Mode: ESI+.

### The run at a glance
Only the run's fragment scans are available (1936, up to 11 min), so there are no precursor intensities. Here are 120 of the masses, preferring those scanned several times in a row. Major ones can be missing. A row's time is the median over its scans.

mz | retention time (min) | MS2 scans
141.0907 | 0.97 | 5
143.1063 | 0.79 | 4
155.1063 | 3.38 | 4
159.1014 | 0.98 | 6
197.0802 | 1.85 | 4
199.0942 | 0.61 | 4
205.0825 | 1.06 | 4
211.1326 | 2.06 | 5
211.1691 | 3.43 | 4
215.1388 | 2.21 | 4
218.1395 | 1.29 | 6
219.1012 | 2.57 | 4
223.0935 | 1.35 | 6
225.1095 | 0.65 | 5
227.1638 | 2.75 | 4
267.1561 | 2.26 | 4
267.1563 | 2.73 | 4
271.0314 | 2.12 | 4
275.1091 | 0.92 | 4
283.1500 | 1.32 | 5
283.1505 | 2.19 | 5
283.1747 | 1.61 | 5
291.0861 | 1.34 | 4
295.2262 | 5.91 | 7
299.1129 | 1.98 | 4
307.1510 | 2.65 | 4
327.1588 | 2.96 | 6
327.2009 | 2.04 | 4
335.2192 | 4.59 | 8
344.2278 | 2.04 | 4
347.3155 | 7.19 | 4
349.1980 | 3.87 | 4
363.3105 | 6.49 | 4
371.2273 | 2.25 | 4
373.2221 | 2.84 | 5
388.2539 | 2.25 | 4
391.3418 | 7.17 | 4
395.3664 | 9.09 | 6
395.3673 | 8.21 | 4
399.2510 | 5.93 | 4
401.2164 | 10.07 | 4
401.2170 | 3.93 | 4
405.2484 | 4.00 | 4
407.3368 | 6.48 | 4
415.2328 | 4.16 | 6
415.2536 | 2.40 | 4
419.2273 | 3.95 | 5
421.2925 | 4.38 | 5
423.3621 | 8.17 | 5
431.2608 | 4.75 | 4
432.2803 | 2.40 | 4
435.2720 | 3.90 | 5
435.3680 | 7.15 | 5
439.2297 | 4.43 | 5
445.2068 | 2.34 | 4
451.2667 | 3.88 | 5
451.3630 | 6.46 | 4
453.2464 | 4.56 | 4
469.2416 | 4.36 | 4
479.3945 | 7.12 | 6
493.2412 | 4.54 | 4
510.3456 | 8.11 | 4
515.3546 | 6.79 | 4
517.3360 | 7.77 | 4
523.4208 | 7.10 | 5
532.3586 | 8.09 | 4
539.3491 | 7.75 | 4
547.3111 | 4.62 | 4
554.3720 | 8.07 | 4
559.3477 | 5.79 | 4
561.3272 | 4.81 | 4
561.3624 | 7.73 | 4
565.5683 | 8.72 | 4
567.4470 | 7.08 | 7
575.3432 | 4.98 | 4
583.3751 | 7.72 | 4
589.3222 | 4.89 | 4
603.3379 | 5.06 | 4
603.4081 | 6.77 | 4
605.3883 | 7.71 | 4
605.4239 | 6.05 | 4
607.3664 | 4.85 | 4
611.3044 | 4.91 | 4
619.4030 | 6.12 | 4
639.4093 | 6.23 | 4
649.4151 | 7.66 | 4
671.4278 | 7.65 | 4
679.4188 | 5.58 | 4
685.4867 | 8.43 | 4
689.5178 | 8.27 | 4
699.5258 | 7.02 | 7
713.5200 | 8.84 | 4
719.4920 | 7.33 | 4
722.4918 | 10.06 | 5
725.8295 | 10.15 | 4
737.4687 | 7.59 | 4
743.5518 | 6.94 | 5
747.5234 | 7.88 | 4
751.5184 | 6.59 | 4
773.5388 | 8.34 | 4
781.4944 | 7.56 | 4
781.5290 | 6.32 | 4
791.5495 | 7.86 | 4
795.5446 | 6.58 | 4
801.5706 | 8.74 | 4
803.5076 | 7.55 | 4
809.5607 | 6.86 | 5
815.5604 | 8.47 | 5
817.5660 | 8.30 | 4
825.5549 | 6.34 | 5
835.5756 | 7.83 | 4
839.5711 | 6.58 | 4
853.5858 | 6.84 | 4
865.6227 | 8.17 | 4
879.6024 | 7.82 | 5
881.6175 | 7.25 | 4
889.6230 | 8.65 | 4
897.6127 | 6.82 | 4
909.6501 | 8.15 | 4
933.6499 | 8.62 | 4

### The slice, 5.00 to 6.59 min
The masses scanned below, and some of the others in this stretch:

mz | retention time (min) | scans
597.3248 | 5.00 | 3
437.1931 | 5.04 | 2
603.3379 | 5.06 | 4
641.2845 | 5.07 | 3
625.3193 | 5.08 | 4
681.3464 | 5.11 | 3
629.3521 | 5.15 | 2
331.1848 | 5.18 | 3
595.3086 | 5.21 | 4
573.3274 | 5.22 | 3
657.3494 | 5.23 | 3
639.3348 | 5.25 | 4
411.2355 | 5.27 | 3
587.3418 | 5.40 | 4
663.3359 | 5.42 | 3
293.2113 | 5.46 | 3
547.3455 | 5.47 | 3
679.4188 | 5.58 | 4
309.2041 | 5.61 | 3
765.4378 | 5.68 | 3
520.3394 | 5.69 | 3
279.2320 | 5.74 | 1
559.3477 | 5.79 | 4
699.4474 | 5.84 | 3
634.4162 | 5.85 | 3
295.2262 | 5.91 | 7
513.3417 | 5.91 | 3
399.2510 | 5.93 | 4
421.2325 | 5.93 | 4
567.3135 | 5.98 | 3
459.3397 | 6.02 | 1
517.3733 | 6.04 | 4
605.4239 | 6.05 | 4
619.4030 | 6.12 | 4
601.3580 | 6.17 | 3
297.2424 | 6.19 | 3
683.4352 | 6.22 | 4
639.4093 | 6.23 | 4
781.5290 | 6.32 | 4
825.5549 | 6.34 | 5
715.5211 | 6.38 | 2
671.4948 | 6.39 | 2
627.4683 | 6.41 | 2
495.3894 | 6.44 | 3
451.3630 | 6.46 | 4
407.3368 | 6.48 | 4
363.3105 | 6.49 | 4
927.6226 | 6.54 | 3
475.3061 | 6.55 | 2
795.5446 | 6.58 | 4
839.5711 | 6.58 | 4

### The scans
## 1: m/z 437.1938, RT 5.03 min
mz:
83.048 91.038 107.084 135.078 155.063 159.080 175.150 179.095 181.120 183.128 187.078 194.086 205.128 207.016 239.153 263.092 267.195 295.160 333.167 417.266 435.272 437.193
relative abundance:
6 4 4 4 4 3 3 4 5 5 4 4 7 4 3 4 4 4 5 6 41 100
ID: Best ion formula, uncertain: C24H30NaO6+. This scan alone may not settle the call.

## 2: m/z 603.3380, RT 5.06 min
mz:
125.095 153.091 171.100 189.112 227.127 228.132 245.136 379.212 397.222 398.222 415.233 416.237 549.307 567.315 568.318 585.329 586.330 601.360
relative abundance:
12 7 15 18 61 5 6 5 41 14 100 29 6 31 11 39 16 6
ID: Best ion formula, uncertain: C30H51O12+.
Annotated peaks: 567.315 C30H47O10+ loss of 2 H2O; 549.307 C30H45O9+ loss of 3 H2O; 415.233 C21H35O8+; 397.222 C21H33O7+; 379.212 C21H31O6+; 227.127 C12H19O4+; 189.112 C9H17O4+; 171.100 C9H15O3+; 153.091 C9H13O2+; 125.095 C8H13O+

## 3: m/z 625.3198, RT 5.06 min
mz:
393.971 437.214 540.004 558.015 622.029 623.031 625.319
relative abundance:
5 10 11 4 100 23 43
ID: Best ion formula, uncertain: C30H50NaO12+. Another ion of the same compound would help confirm this. Much of the strong signal is not assigned to this ion.

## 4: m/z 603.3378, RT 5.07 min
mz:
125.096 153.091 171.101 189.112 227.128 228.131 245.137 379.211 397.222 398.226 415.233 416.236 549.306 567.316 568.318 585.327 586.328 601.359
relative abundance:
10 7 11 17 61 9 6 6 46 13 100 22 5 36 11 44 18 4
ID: Best ion formula, uncertain: C30H51O12+.
Annotated peaks: 585.327 C30H49O11+ loss of H2O; 567.316 C30H47O10+ loss of 2 H2O; 549.306 C30H45O9+ loss of 3 H2O; 415.233 C21H35O8+; 397.222 C21H33O7+; 379.211 C21H31O6+; 245.137 C12H21O5+; 227.128 C12H19O4+; 189.112 C9H17O4+; 171.101 C9H15O3+; 153.091 C9H13O2+; 125.096 C8H13O+

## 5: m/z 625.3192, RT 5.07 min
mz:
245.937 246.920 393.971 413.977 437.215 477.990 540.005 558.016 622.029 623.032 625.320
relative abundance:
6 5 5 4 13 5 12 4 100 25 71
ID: Best ion formula, uncertain: C30H50NaO12+. Another ion of the same compound would help confirm this. Much of the strong signal is not assigned to this ion.

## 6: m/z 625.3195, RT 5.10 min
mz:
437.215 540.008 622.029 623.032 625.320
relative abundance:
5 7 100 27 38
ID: Best ion formula, uncertain: C30H50NaO12+. Another ion of the same compound would help confirm this. Much of the strong signal is not assigned to this ion.

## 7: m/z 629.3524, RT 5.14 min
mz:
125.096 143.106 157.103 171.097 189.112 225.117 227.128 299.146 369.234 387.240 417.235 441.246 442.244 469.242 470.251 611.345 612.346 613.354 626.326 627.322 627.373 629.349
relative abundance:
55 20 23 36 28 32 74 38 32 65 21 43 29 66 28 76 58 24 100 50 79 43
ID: Low-mass fragments fit 125.096 C8H13O+. No confident formula. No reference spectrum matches.

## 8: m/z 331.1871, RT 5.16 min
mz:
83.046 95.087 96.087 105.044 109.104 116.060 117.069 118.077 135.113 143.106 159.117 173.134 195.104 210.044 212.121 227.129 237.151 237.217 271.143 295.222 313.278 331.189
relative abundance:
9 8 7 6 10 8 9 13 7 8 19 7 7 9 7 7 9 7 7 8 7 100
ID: Best ion formula, uncertain: C18H28NaO4+. This scan alone may not settle the call.

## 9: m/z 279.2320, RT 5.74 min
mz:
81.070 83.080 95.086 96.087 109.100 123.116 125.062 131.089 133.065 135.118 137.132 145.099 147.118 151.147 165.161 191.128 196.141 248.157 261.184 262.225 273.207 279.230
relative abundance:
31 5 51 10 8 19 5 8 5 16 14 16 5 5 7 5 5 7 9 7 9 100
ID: The ion is C18H31O2+. Estimated probability 1.00.
Annotated peaks: 279.230 precursor; 151.147 C11H19+; 137.132 C10H17+; 133.065 C9H9O+; 123.116 C9H15+; 109.100 C8H13+; 95.086 C7H11+; 81.070 C6H9+

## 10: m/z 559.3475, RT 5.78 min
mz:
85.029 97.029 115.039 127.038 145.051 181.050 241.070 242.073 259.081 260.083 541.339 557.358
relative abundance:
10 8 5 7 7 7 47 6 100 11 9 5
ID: The ion is C29H51O10+. Estimated probability 0.94.
Annotated peaks: 259.081 C11H15O7+; 241.070 C11H13O6+; 181.050 C9H9O4+; 127.038 C6H7O3+; 115.039 C5H7O3+

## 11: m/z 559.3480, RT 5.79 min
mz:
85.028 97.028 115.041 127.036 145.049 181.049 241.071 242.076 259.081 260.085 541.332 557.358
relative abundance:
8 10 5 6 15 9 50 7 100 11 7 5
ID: The ion is C29H51O10+. Estimated probability 0.94.
Annotated peaks: 259.081 C11H15O7+; 241.071 C11H13O6+; 181.049 C9H9O4+; 145.049 C6H9O4+; 97.028 C5H5O2+; 85.028 C4H5O2+

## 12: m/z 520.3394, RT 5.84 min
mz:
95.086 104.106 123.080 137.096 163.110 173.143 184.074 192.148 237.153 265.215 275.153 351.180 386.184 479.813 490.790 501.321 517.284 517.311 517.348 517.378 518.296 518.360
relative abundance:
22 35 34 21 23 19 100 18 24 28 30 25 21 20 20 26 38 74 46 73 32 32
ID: LPC 18:2, C26H50NO7P, [M+H]+; lysophosphatidylcholine by its class-specific fragments.
Annotated peaks: 501.321 C26H48NO6P+•; 265.215 C17H29O2+; 184.074 C5H15NO4P+; 137.096 C9H13O+; 123.080 C8H11O+; 95.086 C7H11+

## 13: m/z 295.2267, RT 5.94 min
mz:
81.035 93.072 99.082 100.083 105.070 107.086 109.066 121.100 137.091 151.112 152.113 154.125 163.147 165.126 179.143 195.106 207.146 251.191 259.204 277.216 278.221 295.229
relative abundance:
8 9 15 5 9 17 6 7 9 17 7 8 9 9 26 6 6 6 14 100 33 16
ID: The ion is C18H31O3+. Estimated probability 1.00.
Annotated peaks: 295.229 precursor; 277.216 C18H29O2+ loss of H2O; 259.204 C18H27O+ loss of 2 H2O; 179.143 C12H19O+; 165.126 C11H17O+; 163.147 C12H19+; 151.112 C10H15O+; 121.100 C9H13+; 107.086 C8H11+; 105.070 C8H9+

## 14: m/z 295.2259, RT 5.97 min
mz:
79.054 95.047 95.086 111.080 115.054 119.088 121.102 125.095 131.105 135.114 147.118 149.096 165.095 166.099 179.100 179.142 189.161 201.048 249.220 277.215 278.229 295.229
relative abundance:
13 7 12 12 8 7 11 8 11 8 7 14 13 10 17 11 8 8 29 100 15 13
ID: The ion is C18H31O3+. Estimated probability 0.98.
Annotated peaks: 295.229 precursor; 277.215 C18H29O2+ loss of H2O; 249.220 C17H29O+ loss of CH2O2; 179.142 C12H19O+; 149.096 C10H13O+; 125.095 C8H13O+; 115.054 C9H7+; 111.080 C7H11O+; 95.086 C7H11+; 79.054 C6H7+

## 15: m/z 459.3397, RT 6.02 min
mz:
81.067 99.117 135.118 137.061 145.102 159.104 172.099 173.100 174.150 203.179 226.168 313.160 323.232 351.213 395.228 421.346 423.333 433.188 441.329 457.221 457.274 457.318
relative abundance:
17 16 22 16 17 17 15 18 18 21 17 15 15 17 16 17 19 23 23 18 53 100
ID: Losses from the precursor: H2O to 441.329. Low-mass fragments fit 99.117 C7H15+. No confident formula. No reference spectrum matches.

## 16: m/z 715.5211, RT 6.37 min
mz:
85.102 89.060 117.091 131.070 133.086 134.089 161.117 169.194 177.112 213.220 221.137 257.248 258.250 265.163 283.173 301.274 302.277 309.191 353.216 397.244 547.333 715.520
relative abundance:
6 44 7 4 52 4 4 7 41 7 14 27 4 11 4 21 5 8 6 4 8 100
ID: Likely formula C36H74O13 ([M+H]+, ion C36H75O13+). Estimated probability 0.96. Likely class: Organooxygen compounds.
Annotated peaks: 715.520 precursor; 547.333 C24H51O13+; 397.244 C18H37O9+; 353.216 C16H33O8+; 309.191 C14H29O7+; 301.274 C18H37O3+; 265.163 C12H25O6+; 257.248 C16H33O2+; 221.137 C10H21O5+; 213.220 C14H29O+; 177.112 C8H17O4+; 169.194 C12H25+; 161.117 C8H17O3+; 133.086 C6H13O3+; 131.070 C6H11O3+; 117.091 C6H13O2+; 89.060 C4H9O2+

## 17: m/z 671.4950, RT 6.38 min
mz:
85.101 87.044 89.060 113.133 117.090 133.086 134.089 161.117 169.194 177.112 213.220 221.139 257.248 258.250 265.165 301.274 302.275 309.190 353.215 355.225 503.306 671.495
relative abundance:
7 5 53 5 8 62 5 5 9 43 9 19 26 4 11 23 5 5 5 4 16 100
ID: Likely formula C34H70O12 ([M+H]+, ion C34H71O12+). Estimated probability 0.96. Likely class: Organooxygen compounds.
Ranked candidates for C34H70O12 [M+H]+: 45% CCCCCCCCCCCCOCCOCCOCCOCCOCCOCCOCCOCCOCCOCCOCCO; 55% none of these
Annotated peaks: 671.495 precursor; 503.306 C22H47O12+; 355.225 C23H31O3+; 353.215 C16H33O8+; 309.190 C14H29O7+; 301.274 C18H37O3+; 265.165 C12H25O6+; 257.248 C16H33O2+; 221.139 C10H21O5+; 213.220 C14H29O+; 177.112 C8H17O4+; 169.194 C12H25+; 161.117 C8H17O3+; 133.086 C6H13O3+; 117.090 C6H13O2+; 113.133 C8H17+; 89.060 C4H9O2+; 87.044 C4H7O2+; 85.101 C6H13+

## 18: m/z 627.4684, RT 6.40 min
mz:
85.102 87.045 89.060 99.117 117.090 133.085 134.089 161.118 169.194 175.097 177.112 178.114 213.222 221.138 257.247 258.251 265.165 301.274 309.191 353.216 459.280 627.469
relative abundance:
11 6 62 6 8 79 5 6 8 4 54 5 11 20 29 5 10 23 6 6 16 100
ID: Likely formula C32H66O11 ([M+H]+, ion C32H67O11+). Estimated probability 0.98. Likely class: Organooxygen compounds.
Ranked candidates for C32H66O11 [M+H]+: 46% CCCCCCCCCCCCOCCOCCOCCOCCOCCOCCOCCOCCOCCOCCO; 54% none of these
Annotated peaks: 627.469 precursor; 459.280 C20H43O11+; 353.216 C16H33O8+; 309.191 C14H29O7+; 301.274 C18H37O3+; 265.165 C12H25O6+; 257.247 C16H33O2+; 221.138 C10H21O5+; 213.222 C14H29O+; 177.112 C8H17O4+; 175.097 C8H15O4+; 169.194 C12H25+; 161.118 C8H17O3+; 133.085 C6H13O3+; 117.090 C6H13O2+; 99.117 C7H15+; 89.060 C4H9O2+; 87.045 C4H7O2+; 85.102 C6H13+

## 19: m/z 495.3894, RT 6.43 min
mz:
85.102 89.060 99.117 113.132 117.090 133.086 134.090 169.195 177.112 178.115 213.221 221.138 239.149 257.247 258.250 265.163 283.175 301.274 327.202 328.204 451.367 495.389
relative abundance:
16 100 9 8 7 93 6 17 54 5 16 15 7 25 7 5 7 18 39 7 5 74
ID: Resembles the [M+H]+ spectrum of Laureth-5 (CCCCCCCCCCCCOCCOCCOCCOCCOCCO, m/z 407.3367); the precursor differs by +C4H8O2. That gives C26H54O8 ([M+H]+). The scaffold is a hypothesis.
Annotated peaks: 495.389 precursor; 327.202 C14H31O8+; 283.175 C12H27O7+; 265.163 C12H25O6+; 257.247 C16H33O2+; 239.149 C10H23O6+; 221.138 C10H21O5+; 177.112 C8H17O4+; 169.195 C12H25+; 133.086 C6H13O3+; 117.090 C6H13O2+; 113.132 C8H17+; 99.117 C7H15+; 89.060 C4H9O2+

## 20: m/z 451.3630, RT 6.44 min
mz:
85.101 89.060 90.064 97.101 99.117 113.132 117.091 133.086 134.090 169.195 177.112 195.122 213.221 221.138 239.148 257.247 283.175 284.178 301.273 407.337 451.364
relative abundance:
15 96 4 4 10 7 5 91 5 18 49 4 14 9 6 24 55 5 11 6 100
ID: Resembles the [M+H]+ spectrum of Laureth-5 (CCCCCCCCCCCCOCCOCCOCCOCCOCCO, m/z 407.3367); the precursor differs by +C2H4O. Ion C24H51O7+, neutral C24H50O7. The link is tentative.
Annotated peaks: 451.364 precursor; 407.337 C22H47O6+ loss of C2H4O; 283.175 C12H27O7+; 239.148 C10H23O6+; 213.221 C14H29O+; 195.122 C8H19O5+; 169.195 C12H25+; 117.091 C6H13O2+; 113.132 C8H17+; 99.117 C7H15+; 97.101 C7H13+; 85.101 C6H13+

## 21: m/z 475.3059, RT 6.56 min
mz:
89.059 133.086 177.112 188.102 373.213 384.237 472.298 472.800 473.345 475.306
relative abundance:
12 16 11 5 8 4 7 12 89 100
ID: Low-mass fragments fit 133.086 C6H13O3+, 89.059 C4H9O2+. Possible markers: 133.086 (polyethylene glycol unit). No confident formula. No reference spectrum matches.

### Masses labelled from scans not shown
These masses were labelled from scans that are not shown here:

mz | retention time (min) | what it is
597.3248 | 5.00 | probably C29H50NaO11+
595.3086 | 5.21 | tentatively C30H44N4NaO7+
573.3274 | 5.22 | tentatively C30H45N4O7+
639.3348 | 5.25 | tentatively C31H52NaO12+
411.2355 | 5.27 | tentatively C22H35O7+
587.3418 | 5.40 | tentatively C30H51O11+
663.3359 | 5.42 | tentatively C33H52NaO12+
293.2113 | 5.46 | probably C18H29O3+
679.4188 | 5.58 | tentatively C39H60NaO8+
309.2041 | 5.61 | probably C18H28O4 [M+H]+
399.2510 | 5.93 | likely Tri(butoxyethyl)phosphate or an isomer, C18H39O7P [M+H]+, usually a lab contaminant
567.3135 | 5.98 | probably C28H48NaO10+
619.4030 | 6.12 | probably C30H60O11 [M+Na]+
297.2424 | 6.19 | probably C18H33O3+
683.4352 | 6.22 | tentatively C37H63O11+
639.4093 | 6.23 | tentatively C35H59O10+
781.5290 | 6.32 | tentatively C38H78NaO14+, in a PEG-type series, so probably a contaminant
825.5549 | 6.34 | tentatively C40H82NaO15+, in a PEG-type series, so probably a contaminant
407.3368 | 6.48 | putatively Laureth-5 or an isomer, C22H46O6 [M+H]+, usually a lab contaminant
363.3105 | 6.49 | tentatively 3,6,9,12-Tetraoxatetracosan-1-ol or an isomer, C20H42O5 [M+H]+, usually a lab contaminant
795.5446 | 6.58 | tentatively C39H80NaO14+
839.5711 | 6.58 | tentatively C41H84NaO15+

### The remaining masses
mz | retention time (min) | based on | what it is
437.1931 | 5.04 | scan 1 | tentatively C24H30NaO6+
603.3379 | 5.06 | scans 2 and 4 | tentatively C30H51O12+
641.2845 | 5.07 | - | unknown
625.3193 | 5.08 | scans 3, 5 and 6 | tentatively C30H50NaO12+ (the spectrum may be mixed)
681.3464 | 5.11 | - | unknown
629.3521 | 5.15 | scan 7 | unknown
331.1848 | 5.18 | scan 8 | tentatively C18H28NaO4+
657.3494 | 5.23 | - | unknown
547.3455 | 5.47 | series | likely a PEG-type polymer or detergent, one of a series with steps of C2H4O
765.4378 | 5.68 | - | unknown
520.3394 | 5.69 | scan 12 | LPC 18:2, C26H50NO7P [M+H]+
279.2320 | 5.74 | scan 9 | C18H31O2+
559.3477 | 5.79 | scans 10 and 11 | C29H51O10+
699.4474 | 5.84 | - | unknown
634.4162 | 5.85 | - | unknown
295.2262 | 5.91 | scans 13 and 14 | C18H31O3+
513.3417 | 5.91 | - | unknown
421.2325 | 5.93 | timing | probably [M+Na]+ of the molecule that gives 399.2510 (likely Tri(butoxyethyl)phosphate or an isomer), usually a lab contaminant
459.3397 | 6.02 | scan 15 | unknown
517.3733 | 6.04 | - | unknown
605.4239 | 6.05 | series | likely a PEG-type polymer or detergent, one of a series with steps of C2H4O
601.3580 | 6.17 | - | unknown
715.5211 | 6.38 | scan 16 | probably C36H74O13 [M+H]+, in a PEG-type series, so probably a contaminant
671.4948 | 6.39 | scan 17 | probably C34H70O12 [M+H]+, in a PEG-type series, so probably a contaminant
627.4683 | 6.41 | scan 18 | probably C32H66O11 [M+H]+, in a PEG-type series, so probably a contaminant
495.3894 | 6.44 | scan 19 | probably C26H54O8 [M+H]+, in a PEG-type series, so probably a contaminant
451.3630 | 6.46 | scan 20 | probably C24H50O7 [M+H]+, in a PEG-type series, so probably a contaminant
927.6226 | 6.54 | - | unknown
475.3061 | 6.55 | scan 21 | unknown

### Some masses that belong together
- At 5.93 min, 2 masses probably come from one molecule, likely Tri(butoxyethyl)phosphate or an isomer (C18H39O7P), usually a lab contaminant: 399.2510 [M+H]+ and 421.2325 [M+Na]+.